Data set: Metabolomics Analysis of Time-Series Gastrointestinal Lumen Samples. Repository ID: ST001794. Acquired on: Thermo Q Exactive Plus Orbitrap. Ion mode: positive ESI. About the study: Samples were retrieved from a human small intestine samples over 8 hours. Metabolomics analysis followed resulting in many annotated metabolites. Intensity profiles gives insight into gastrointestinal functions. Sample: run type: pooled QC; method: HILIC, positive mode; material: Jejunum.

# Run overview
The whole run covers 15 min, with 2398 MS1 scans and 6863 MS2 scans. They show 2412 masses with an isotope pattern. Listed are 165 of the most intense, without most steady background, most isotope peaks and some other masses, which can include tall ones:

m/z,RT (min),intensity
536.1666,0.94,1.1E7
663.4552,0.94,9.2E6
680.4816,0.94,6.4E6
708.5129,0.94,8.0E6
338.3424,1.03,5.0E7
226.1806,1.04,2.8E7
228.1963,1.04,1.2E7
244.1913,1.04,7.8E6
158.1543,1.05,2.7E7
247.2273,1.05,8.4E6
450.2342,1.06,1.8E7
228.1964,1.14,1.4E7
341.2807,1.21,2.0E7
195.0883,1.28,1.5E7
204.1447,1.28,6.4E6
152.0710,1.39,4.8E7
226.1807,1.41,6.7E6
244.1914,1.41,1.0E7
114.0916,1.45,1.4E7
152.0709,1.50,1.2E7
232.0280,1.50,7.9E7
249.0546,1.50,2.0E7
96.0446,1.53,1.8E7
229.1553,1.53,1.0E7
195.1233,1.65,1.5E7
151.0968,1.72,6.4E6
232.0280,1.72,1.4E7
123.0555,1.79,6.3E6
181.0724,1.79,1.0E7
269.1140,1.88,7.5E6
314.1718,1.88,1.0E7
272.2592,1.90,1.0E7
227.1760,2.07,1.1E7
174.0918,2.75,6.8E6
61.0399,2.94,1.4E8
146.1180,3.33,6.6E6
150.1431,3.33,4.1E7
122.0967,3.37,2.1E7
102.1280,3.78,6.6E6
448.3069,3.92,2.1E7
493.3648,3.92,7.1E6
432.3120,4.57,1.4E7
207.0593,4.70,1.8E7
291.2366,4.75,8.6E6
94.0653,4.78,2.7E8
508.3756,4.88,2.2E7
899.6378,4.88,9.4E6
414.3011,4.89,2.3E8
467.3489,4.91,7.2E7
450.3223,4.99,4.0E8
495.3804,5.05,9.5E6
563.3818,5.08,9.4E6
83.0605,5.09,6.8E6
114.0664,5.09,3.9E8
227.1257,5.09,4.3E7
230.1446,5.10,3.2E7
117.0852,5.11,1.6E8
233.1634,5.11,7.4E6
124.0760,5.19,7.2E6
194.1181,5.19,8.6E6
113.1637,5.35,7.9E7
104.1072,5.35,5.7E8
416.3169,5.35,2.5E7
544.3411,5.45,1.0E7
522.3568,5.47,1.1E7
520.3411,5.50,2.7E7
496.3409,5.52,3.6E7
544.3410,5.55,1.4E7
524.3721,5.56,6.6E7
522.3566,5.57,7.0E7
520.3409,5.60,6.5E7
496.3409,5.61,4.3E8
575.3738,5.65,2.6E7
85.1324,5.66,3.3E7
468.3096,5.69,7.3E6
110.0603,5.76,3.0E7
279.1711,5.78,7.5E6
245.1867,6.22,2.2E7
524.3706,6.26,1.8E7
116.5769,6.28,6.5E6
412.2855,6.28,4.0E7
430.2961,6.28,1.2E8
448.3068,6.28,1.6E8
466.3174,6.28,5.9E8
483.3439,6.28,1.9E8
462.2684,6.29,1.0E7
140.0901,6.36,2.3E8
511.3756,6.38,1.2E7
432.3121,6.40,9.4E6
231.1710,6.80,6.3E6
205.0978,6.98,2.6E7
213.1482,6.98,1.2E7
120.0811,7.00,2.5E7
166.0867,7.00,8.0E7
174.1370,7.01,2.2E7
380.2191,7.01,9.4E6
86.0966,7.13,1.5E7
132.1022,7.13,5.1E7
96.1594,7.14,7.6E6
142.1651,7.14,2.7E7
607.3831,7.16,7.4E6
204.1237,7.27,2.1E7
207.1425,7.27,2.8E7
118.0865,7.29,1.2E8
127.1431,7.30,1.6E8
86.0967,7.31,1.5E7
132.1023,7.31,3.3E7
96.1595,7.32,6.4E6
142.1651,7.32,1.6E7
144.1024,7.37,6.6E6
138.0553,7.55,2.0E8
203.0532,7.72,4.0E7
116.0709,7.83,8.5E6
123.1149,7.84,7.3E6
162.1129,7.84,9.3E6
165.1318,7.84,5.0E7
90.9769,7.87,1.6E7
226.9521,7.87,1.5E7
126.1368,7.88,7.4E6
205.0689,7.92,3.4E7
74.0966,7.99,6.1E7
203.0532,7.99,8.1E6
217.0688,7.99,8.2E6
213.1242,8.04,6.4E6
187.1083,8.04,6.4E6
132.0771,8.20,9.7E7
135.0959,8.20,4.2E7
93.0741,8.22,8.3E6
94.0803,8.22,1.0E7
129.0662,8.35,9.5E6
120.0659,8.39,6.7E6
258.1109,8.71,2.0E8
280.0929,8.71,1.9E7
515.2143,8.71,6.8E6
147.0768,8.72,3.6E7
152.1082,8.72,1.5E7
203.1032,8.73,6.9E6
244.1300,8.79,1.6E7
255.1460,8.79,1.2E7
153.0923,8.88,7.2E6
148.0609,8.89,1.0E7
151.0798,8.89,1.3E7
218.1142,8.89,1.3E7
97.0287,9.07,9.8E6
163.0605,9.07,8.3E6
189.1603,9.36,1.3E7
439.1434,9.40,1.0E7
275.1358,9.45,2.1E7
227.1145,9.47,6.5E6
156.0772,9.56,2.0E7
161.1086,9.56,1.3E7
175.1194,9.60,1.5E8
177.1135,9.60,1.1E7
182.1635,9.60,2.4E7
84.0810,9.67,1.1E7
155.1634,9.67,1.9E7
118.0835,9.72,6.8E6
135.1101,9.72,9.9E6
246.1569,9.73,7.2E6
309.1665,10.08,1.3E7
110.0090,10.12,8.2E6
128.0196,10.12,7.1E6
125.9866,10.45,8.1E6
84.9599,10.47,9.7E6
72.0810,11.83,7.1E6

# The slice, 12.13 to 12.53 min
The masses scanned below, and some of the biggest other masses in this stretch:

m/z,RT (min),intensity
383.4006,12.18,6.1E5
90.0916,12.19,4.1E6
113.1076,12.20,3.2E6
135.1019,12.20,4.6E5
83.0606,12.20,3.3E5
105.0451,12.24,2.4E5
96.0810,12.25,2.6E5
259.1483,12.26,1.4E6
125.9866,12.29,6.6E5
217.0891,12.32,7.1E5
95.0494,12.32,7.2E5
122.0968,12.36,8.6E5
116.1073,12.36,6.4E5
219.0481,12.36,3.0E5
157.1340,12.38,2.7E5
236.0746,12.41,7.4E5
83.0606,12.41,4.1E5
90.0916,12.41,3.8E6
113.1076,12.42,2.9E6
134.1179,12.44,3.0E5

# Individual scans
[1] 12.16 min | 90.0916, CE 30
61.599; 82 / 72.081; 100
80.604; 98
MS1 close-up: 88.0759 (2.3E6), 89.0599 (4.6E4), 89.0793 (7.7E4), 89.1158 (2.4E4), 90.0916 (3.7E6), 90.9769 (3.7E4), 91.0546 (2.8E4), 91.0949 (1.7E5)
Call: Precursor loses H2O to 72.081. The ion is C4H12NO+. This scan alone may not settle the call. Some main peaks are unassigned, so the spectrum may be mixed.

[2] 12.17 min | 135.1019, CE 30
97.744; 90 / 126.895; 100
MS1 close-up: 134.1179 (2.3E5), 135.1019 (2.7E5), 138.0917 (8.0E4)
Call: The ion is C6H15O3+. This scan alone may not settle the call. Some main peaks are unassigned, so the spectrum may be mixed.

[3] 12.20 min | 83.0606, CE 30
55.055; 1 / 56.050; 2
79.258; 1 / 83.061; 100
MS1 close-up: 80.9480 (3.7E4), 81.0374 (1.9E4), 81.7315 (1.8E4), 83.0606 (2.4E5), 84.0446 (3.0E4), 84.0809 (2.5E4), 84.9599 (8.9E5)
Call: Precursor loses HCN to 56.050. C4H7N2+; most likely C4H6N2 as [M+H]+. No structure assigned.

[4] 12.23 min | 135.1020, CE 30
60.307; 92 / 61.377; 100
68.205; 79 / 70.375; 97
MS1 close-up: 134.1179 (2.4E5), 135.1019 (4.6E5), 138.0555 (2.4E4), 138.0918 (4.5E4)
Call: The ion is C6H15O3+. This scan alone may not settle the call. Some main peaks are unassigned, so the spectrum may be mixed.

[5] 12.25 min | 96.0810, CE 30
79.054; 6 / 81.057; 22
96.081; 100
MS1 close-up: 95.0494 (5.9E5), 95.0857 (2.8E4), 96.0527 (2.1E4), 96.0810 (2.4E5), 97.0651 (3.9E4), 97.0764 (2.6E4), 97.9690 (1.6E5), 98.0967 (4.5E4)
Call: C6H10N+; most likely C6H9N as [M+H]+. No structure assigned.
Ranked candidates for C6H9N [M+H]+: 2,5-Dimethyl-1H-pyrrole, Cc1ccc(C)[nH]1, p=0.47; 2,4-dimethyl-1H-pyrrole, Cc1c[nH]c(C)c1, p=0.06; 2,3-dimethyl-1H-pyrrole, Cc1cc[nH]c1C, p=0.05; 3,4-dimethyl-1H-pyrrole, Cc1c[nH]cc1C, p=0.03; not listed, p=0.39

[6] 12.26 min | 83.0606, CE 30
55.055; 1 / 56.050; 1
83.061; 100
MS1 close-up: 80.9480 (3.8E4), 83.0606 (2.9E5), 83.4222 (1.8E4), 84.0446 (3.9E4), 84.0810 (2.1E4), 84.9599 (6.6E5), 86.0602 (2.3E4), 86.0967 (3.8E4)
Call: Precursor loses HCN to 56.050. C4H7N2+; most likely C4H6N2 as [M+H]+. No structure assigned.
Ranked candidates for C4H6N2 [M+H]+: Fomepizole, Cc1cn[nH]c1, p=0.35; 4-methylimidazole, Cc1cnc[nH]1, p=0.05; N-methylpyrazole, Cn1cccn1, p=0.04; 5-methyl-1H-pyrazole, Cc1ccn[nH]1, p=0.03; 1-Methylimidazole, Cn1ccnc1, p=0.03; not listed, p=0.50

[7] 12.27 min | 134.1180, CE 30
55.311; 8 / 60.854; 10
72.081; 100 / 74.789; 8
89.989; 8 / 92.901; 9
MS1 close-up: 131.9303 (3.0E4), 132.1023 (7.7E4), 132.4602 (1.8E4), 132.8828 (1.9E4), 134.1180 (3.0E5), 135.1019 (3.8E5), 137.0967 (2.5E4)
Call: C6H16NO2+; most likely C6H15NO2 as [M+H]+. No structure assigned.

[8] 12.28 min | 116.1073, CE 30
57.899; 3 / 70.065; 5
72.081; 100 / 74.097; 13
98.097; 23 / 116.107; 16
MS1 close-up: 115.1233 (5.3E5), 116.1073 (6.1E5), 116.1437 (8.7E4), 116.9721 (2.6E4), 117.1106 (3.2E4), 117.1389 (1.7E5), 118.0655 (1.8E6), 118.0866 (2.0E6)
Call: The ion is C6H14NO+.

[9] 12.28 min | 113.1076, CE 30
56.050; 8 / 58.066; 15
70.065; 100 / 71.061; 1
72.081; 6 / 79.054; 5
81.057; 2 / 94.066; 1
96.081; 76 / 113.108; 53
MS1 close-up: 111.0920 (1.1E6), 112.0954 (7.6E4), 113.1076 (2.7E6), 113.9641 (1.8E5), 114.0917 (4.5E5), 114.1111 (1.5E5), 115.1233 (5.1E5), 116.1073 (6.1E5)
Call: The ion is C6H13N2+.

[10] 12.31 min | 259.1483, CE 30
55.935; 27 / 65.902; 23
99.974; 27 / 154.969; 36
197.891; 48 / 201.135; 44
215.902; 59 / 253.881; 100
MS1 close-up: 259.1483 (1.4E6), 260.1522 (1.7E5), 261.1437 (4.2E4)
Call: Reads as inorganic or metal-containing ion. This scan alone may not settle the call.

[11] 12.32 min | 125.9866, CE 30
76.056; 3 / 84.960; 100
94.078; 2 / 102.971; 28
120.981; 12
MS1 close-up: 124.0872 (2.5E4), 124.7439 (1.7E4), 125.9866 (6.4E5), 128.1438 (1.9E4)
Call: Reads as calcium adduct ion (CaC3H4NO2+).

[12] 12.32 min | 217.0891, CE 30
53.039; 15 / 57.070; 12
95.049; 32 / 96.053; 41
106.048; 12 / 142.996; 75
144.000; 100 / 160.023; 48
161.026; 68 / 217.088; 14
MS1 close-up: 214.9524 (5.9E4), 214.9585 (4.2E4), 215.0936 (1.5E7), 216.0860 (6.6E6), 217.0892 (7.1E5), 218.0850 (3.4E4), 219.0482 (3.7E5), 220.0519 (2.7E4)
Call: Reads as magnesium adduct ion (MgC4H16N3O4Na+).

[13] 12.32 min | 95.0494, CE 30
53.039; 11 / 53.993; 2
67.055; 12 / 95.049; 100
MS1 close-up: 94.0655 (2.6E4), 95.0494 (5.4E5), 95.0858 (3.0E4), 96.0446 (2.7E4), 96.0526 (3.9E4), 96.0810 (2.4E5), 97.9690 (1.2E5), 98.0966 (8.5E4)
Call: The ion is C6H7O+.
Ranked candidates: 2-ethynylbut-3-enal, C#CC(C=C)C=O as [M+H]+, p=0.13; 5-Methylfurfuryl alcohol, Cc1ccc(CO)o1 as [M+H-H2O]+, p=0.04; 3-methylpenta-1,2,4-trien-1-one, C=CC(C)=C=C=O as [M+H]+, p=0.03; not listed, p=0.80

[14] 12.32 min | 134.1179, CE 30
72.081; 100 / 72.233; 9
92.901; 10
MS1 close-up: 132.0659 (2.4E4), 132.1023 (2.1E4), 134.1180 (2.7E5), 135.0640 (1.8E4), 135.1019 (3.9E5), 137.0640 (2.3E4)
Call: C6H16NO2+; most likely C6H15NO2 as [M+H]+. No structure assigned.

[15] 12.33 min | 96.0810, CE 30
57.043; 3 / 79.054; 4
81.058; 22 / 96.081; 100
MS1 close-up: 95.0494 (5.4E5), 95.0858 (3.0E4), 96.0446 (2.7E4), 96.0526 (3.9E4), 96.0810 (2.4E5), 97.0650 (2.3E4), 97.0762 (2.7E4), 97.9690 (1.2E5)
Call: The ion is C6H10N+.

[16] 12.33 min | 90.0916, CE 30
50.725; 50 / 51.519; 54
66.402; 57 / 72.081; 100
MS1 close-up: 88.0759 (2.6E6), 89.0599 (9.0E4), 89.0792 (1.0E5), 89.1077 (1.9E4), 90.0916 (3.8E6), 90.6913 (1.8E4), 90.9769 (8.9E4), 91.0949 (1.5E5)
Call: Precursor loses H2O to 72.081. The ion is C4H12NO+. This scan alone may not settle the call. Some main peaks are unassigned, so the spectrum may be mixed.

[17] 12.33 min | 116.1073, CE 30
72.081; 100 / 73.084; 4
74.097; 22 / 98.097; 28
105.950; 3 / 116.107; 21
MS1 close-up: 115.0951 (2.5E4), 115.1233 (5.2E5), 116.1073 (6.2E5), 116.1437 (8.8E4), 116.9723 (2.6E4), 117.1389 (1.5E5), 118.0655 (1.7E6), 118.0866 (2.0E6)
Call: The ion is C6H14NO+.

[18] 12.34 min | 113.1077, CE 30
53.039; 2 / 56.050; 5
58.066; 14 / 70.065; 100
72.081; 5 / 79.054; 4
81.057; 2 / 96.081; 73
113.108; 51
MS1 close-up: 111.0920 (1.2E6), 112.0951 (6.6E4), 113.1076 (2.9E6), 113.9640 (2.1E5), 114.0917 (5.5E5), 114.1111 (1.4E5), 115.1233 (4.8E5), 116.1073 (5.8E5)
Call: The ion is C6H13N2+.

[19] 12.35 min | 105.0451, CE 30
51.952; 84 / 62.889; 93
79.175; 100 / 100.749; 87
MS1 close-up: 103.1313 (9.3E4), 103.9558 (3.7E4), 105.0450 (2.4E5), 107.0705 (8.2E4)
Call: Best ion formula, uncertain: C6H5N2+. Possibly formed in the source. Some main peaks are unassigned, so the spectrum may be mixed.

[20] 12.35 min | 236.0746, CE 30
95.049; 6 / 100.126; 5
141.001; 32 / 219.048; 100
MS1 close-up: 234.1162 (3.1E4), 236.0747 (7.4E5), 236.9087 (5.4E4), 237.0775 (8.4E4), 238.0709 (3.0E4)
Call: C12H10O2S, seen as [M+NH4]+; assigned to Diphenylsulfone, O=S(=O)(c1ccccc1)c1ccccc1. Class: Benzene and substituted derivatives.
Ranked candidates for C12H10O2S [M+NH4]+: Diphenylsulfone, O=S(=O)(c1ccccc1)c1ccccc1, p=0.95; not listed, p=0.05

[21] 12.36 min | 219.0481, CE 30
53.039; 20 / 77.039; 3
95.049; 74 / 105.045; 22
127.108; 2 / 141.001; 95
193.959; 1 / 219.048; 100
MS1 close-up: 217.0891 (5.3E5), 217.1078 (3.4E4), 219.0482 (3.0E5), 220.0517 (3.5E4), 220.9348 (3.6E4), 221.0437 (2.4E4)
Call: C12H11O2S+; most likely C12H10O2S as [M+H]+. No structure assigned. Class: Benzene and substituted derivatives.
Ranked candidates for C12H10O2S [M+H]+: Diphenylsulfone, O=S(=O)(c1ccccc1)c1ccccc1, p=0.47; not listed, p=0.53

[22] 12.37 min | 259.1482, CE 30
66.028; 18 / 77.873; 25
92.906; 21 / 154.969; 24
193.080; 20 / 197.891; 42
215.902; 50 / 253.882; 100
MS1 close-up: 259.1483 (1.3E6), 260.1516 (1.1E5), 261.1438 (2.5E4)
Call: Reads as inorganic or metal-containing ion. This scan alone may not settle the call.

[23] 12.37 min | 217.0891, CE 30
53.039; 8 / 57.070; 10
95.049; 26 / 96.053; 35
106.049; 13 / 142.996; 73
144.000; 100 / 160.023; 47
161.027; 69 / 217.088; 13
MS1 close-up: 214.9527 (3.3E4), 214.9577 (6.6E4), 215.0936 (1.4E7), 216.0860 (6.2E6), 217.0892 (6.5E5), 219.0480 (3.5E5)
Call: Precursor loses C4H8 to 161.027. Fragments with one fitting formula: 95.049 C6H7O+, 57.070 C4H9+, 53.039 C4H5+.

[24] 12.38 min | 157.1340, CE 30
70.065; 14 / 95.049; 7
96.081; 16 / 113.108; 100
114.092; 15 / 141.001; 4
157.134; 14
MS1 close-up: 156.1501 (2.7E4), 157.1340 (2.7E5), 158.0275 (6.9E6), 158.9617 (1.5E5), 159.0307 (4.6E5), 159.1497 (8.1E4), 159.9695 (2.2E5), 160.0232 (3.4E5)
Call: C8H17N2O+; most likely C8H16N2O as [M+H]+. No structure assigned.

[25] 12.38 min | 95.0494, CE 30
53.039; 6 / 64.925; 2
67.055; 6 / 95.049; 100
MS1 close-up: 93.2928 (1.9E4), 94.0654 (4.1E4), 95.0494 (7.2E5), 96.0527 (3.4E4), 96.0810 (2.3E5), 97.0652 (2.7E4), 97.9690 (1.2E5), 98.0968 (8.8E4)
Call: The ion is C6H7O+.
Ranked candidates for C6H6O [M+H]+: 2-ethynylbut-3-enal, C#CC(C=C)C=O, p=0.06; 3-methylpenta-1,2,4-trien-1-one, C=CC(C)=C=C=O, p=0.06; 2-propa-1,2-dienylcyclopropan-1-one, C=C=CC1CC1=O, p=0.06; not listed, p=0.82

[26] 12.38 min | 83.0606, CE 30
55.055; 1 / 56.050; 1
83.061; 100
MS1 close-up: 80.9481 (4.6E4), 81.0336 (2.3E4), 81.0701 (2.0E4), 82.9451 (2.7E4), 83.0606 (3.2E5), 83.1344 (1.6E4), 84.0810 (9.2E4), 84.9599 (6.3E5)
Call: Precursor loses HCN to 56.050. C4H7N2+; most likely C4H6N2 as [M+H]+. No structure assigned.
Ranked candidates for C4H6N2 [M+H]+: Fomepizole, Cc1cn[nH]c1, p=0.35; 4-methylimidazole, Cc1cnc[nH]1, p=0.05; N-methylpyrazole, Cn1cccn1, p=0.04; 5-methyl-1H-pyrazole, Cc1ccn[nH]1, p=0.03; 1-Methylimidazole, Cn1ccnc1, p=0.03; not listed, p=0.50

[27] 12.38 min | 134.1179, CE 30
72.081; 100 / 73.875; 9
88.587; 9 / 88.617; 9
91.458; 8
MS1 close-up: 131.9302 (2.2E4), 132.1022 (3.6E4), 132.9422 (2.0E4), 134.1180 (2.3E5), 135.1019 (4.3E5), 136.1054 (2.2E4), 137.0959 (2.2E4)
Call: C6H16NO2+; most likely C6H15NO2 as [M+H]+. No structure assigned.

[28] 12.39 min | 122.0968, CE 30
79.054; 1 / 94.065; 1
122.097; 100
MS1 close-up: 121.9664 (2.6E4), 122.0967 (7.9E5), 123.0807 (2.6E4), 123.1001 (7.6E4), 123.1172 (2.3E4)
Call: Precursor loses C2H4 to 94.065. C8H12N+; most likely C8H11N as [M+H]+. No structure assigned. This scan alone may not settle the call.
Ranked candidates for C8H11N [M+H]+: 5-Ethyl-2-methylpyridine, CCc1ccc(C)nc1, p=0.33; 4-ethylaniline, CCc1ccc(N)cc1, p=0.12; 2,4,6-Trimethylpyridine, Cc1cc(C)nc(C)c1, p=0.07; not listed, p=0.48

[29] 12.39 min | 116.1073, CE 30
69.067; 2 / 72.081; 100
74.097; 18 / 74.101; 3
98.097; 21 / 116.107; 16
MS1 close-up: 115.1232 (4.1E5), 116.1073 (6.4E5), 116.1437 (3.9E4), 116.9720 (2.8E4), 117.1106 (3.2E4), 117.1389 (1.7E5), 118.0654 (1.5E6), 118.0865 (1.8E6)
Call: The ion is C6H14NO+.

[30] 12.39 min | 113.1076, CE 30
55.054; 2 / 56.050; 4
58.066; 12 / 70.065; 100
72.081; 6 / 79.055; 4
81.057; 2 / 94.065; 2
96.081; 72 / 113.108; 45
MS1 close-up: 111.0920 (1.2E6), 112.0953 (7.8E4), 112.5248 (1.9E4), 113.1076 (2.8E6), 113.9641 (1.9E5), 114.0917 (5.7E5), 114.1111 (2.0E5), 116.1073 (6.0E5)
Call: The ion is C6H13N2+.

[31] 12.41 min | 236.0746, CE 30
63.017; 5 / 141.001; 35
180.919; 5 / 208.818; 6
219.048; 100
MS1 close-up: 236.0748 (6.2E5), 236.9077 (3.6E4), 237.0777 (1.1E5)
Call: Precursor loses NH3 to 219.048. Best ion formula, uncertain: C12H14NO2S+.

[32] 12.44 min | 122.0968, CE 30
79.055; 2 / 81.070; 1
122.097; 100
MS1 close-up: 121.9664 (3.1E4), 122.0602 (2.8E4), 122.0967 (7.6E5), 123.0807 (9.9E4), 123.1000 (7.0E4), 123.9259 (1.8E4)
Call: The ion is C8H12N+. This scan alone may not settle the call.

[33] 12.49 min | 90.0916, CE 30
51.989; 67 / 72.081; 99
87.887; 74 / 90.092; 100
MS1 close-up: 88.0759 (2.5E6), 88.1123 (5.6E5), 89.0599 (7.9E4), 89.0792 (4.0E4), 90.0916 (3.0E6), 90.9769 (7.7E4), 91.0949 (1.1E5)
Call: Precursor loses H2O to 72.081. C4H12NO+; most likely C4H11NO as [M+H]+. No structure assigned.

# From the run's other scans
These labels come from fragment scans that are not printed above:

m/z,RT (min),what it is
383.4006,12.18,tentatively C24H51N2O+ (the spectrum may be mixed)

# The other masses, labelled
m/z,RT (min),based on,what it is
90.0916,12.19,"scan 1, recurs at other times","probably C4H12NO+ (the spectrum may be mixed) (perhaps background, or a peak's tail)"
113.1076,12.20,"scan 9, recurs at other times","C6H13N2+ (perhaps background, or a peak's tail)"
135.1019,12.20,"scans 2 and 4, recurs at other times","probably C6H15O3+ (the spectrum may be mixed) (perhaps background, or a peak's tail)"
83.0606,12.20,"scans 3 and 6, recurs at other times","probably C4H6N2 [M+H]+ (perhaps background, or a peak's tail)"
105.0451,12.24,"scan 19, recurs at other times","tentatively C6H5N2+ (the spectrum may be mixed) (perhaps background, or a peak's tail)"
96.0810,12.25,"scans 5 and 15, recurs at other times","probably C6H9N [M+H]+ (perhaps background, or a peak's tail)"
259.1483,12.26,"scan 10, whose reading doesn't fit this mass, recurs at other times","unlabelled (perhaps background, or a peak's tail)"
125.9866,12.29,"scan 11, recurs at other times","probably a calcium adduct ion (perhaps background, or a peak's tail)"
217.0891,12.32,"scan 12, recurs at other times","probably a magnesium adduct ion (perhaps background, or a peak's tail)"
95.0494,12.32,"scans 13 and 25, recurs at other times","C6H7O+ (perhaps background, or a peak's tail)"
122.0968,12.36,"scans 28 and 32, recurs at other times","probably C8H11N [M+H]+ (perhaps background, or a peak's tail)"
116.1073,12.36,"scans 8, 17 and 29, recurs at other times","C6H14NO+ (perhaps background, or a peak's tail)"
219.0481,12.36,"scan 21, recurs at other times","probably C12H10O2S [M+H]+ (perhaps background, or a peak's tail)"
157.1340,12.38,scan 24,probably C8H16N2O [M+H]+
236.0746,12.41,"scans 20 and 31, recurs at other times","Diphenylsulfone, C12H10O2S [M+NH4]+, usually a lab contaminant (perhaps background, or a peak's tail)"
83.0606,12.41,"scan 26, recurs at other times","probably C4H6N2 [M+H]+ (perhaps background, or a peak's tail)"
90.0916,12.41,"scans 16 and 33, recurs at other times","probably C4H11NO [M+H]+ (perhaps background, or a peak's tail)"
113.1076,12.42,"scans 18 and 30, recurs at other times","C6H13N2+ (perhaps background, or a peak's tail)"
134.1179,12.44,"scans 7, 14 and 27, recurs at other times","probably C6H15NO2 [M+H]+ (perhaps background, or a peak's tail)"